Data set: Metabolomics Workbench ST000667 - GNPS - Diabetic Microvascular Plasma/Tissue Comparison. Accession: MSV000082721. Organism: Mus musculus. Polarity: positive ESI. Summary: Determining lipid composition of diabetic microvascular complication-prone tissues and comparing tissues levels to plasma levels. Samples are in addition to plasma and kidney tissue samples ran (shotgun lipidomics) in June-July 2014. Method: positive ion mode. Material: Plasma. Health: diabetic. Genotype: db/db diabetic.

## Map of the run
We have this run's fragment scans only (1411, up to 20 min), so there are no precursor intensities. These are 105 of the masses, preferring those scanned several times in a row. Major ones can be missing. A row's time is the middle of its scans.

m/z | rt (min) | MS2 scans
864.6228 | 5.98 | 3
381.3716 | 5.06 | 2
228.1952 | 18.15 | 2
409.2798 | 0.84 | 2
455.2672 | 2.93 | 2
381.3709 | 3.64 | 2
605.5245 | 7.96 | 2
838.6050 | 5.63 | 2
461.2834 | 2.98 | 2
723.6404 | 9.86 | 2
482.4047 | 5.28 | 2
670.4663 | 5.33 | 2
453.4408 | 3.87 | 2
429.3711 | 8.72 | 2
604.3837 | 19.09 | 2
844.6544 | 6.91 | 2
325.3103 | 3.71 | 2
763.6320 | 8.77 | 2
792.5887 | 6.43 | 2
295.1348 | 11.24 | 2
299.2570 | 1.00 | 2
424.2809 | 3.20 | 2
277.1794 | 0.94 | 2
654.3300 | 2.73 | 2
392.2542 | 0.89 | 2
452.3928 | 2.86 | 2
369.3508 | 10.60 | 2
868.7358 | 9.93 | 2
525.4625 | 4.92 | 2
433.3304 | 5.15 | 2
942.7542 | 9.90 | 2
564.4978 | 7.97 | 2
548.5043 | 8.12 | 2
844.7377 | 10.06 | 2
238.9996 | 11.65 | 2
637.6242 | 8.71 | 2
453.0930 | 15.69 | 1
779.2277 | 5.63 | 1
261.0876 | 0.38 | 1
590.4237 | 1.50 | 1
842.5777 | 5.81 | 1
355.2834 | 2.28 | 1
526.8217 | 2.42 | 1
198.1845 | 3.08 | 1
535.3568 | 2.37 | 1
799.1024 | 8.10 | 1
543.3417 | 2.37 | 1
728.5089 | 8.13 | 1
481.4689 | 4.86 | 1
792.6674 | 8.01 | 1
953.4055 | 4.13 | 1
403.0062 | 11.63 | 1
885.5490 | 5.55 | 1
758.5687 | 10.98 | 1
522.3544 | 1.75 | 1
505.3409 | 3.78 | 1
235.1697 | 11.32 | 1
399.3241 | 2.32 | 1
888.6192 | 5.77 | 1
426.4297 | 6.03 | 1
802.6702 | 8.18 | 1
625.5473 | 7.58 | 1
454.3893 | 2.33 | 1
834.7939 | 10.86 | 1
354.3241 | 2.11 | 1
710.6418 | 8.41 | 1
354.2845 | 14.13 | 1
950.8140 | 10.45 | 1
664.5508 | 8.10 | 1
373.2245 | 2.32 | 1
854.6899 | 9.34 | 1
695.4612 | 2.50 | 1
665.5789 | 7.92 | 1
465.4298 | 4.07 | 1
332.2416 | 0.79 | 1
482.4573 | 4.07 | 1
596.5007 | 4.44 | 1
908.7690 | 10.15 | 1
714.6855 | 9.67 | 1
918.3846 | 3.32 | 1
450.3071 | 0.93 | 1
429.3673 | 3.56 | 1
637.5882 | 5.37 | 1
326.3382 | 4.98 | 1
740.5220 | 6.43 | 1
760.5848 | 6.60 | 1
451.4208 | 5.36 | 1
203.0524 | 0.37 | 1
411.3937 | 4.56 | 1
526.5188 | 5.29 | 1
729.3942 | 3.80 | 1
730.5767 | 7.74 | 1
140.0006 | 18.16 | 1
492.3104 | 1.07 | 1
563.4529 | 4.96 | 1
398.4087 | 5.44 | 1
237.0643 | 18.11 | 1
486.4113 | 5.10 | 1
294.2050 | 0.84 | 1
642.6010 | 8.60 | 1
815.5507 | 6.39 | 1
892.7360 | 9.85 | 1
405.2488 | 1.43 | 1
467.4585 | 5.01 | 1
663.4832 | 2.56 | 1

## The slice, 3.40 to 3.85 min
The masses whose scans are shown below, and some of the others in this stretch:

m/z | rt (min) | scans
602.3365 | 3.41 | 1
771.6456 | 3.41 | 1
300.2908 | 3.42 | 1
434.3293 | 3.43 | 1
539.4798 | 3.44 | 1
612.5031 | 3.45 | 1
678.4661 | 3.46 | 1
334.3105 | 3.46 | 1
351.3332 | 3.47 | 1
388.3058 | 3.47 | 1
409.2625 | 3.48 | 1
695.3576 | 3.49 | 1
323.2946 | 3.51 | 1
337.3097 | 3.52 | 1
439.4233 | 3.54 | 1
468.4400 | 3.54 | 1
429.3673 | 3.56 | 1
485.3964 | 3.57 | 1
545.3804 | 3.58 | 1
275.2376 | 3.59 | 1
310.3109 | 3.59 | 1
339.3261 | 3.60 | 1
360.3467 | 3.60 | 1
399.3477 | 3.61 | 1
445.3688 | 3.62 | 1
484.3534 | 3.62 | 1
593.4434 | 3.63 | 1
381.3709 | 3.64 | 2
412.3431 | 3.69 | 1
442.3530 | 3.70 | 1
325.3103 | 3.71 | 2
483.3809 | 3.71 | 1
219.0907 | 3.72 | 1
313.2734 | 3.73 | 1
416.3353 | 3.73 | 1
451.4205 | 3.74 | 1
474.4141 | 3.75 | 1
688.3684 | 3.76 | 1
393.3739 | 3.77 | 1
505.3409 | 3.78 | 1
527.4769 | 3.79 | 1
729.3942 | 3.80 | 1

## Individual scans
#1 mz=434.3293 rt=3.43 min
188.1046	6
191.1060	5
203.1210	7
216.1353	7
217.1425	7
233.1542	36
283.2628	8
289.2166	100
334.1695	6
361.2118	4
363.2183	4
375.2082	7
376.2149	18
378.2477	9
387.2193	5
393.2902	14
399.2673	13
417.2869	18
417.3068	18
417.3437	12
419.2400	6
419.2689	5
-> Formula candidates: C23H48NO4S+ 0.13. Mass differences fit NH3 to 417.3068.

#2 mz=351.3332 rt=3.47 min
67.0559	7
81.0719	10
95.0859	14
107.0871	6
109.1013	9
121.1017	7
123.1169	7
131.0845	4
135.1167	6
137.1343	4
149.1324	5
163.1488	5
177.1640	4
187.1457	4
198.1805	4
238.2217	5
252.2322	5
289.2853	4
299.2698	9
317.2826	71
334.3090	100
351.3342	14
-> Mass differences fit NH3 to 334.3090. By mass alone: 149.1324 C11H17+, 135.1167 C10H15+, 123.1169 C9H15+, 121.1017 C9H13+, 109.1013 C8H13+, 95.0859 C7H11+.

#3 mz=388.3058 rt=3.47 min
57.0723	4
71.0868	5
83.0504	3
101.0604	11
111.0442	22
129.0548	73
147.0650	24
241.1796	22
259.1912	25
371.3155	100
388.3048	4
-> By mass alone: 101.0604 C5H9O2+, 71.0868 C5H11+.

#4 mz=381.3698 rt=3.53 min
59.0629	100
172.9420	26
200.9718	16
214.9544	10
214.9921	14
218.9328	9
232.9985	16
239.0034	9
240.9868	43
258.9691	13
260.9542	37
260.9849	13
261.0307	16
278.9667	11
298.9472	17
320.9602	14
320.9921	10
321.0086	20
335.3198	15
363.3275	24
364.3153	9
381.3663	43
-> No confident match or formula.

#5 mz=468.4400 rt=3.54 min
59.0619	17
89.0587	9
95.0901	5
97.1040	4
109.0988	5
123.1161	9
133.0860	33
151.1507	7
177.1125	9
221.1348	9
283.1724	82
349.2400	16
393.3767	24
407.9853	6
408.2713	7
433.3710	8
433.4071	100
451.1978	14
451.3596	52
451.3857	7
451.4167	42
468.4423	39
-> Mass differences fit NH3 to 451.4167, H2O + NH3 to 433.4071.

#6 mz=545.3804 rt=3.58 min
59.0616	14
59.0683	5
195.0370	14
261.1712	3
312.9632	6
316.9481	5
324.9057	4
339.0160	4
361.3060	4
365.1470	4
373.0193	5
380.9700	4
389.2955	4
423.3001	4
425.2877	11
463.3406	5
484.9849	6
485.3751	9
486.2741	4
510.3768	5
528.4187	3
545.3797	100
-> Ion formula probably C28H58KO7+. This ion alone may not settle the call.

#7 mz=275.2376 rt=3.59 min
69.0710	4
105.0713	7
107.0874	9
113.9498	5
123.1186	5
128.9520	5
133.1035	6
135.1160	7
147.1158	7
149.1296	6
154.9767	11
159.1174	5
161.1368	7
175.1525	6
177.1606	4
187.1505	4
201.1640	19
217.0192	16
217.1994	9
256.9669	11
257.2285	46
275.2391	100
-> Ion formula probably C19H31O+.

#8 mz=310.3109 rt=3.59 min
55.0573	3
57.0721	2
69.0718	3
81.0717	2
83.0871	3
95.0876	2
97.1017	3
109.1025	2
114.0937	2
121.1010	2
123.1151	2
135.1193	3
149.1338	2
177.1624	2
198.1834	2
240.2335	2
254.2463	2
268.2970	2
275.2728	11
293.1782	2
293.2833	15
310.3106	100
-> A weak lead: FA 20:1 amide, C20H39NO, [M+H]+. Estimated probability 0.60.
Peak assignments:
  310.3106 = C20H40NO+ precursor
  293.2833 = C20H37O+ (NH3 lost)
  275.2728 = C20H35+ (H2O + NH3 lost)
  240.2335 = C15H30NO+ (C5H10 lost)
  149.1338 = C11H17+
  121.1010 = C9H13+
  109.1025 = C8H13+
  97.1017 = C7H13+

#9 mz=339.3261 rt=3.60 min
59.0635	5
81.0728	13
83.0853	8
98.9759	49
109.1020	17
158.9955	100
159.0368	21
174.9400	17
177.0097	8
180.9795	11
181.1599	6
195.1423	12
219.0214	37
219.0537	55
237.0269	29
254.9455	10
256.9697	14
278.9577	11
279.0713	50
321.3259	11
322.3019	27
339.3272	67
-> Mass differences fit NH3 to 322.3019. By mass alone: 109.1020 C8H13+, 83.0853 C6H11+.

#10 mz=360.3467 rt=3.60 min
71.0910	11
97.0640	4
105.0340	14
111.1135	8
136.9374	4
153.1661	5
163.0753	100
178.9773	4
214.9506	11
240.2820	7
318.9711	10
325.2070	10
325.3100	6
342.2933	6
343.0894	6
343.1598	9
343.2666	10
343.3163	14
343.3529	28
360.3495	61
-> Ion formula probably C21H46NO3+.

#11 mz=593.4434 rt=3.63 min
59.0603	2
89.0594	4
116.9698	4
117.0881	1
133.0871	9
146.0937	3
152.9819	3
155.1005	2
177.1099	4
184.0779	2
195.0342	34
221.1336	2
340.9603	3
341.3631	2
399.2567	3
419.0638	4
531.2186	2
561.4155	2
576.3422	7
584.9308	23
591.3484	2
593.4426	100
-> By mass alone: 133.0871 C6H13O3+, 89.0594 C4H9O2+, 59.0603 C2H7N2+. Often a marker: 133.0871 (polyethylene glycol unit); isomers are possible.

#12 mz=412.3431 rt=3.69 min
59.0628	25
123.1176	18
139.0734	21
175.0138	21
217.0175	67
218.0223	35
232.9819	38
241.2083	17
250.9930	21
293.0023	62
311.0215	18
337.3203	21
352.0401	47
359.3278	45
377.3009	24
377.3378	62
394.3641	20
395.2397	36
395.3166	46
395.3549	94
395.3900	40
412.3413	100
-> Mass differences fit NH3 to 395.3166. By mass alone: 123.1176 C9H15+.

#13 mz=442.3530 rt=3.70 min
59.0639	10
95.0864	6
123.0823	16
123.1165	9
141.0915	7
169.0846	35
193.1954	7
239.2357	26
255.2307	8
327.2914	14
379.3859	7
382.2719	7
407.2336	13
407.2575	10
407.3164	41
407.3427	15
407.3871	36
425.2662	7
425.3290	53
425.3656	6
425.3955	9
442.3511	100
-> Ion formula probably C25H48NO5+.

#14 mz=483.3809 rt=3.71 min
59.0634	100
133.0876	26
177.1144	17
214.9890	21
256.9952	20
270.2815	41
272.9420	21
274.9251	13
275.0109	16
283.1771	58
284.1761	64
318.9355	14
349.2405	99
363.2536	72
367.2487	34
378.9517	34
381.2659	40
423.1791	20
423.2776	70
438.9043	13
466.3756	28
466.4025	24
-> Ion formula probably C27H51N2O5+. This ion alone may not settle the call.

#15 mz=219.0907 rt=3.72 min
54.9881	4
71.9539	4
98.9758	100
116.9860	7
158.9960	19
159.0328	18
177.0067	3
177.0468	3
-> Reads as metal adduct ion. Estimated probability 0.71.

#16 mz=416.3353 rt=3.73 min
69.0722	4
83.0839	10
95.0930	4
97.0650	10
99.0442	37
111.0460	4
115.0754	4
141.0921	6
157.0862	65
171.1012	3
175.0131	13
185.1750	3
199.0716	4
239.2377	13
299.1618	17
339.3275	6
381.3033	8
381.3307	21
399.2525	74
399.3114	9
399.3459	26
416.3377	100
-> Ion formula probably C23H46NO5+. The call may need more than this one scan.

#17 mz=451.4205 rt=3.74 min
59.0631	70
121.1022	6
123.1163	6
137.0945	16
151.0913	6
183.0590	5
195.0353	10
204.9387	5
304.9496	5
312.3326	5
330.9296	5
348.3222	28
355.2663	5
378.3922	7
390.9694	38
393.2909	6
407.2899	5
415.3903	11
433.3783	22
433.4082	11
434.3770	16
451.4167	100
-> By mass alone: 121.1022 C9H13+.

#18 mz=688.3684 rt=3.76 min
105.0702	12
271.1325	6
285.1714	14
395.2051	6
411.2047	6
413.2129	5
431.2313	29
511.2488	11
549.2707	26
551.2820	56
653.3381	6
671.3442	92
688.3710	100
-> Mass differences fit NH3 to 671.3442. By mass alone: 105.0702 C8H9+.

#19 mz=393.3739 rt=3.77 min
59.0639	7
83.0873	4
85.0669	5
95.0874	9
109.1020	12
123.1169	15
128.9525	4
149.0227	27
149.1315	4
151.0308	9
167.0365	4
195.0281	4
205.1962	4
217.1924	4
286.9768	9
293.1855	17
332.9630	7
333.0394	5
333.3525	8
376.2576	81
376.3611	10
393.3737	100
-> Ion formula probably C26H49O2+. This scan alone may not settle the call.

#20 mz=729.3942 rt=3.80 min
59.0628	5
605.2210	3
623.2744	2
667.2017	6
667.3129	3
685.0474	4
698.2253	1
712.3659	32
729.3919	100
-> Formula candidates: C39H57N2O11+ 0.20.

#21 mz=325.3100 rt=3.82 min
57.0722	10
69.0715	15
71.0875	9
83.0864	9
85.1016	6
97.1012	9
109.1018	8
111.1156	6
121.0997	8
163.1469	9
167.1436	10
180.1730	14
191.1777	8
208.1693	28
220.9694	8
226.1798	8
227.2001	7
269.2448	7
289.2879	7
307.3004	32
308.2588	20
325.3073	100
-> Mass differences fit H2O to 307.3004. By mass alone: 109.1018 C8H13+, 97.1012 C7H13+, 85.1016 C6H13+, 83.0864 C6H11+.

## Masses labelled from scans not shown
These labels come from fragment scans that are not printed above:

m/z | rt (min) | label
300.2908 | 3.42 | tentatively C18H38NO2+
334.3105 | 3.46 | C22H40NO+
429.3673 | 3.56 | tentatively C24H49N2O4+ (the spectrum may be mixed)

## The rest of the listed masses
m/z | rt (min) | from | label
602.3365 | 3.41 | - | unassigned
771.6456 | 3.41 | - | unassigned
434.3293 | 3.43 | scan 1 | unassigned
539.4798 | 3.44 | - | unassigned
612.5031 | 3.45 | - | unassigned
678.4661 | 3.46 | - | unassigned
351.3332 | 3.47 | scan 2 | unassigned
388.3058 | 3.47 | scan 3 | unassigned
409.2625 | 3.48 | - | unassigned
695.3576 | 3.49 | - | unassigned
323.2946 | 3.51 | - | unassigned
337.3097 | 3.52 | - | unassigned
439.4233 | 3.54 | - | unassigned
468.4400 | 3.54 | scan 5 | unassigned
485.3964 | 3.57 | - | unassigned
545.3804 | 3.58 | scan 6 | tentatively C28H58KO7+
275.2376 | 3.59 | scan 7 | tentatively C19H31O+
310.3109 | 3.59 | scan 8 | tentatively FA 20:1 amide, C20H39NO [M+H]+, usually a lab contaminant
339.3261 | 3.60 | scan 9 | unassigned
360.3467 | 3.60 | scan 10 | tentatively C21H46NO3+
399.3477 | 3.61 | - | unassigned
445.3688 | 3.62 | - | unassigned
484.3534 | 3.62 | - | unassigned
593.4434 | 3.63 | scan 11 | unassigned
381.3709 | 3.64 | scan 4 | unassigned
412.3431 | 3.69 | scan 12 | unassigned
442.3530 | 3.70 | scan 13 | tentatively C25H48NO5+
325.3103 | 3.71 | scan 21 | unassigned
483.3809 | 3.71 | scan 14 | tentatively C27H51N2O5+
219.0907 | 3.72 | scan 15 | probably a metal adduct ion
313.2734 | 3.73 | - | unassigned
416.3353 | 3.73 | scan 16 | tentatively C23H46NO5+
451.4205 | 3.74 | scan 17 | unassigned
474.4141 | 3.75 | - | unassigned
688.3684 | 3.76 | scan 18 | unassigned
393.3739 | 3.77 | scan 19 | tentatively C26H49O2+
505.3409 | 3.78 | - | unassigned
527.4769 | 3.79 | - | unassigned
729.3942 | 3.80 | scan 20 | unassigned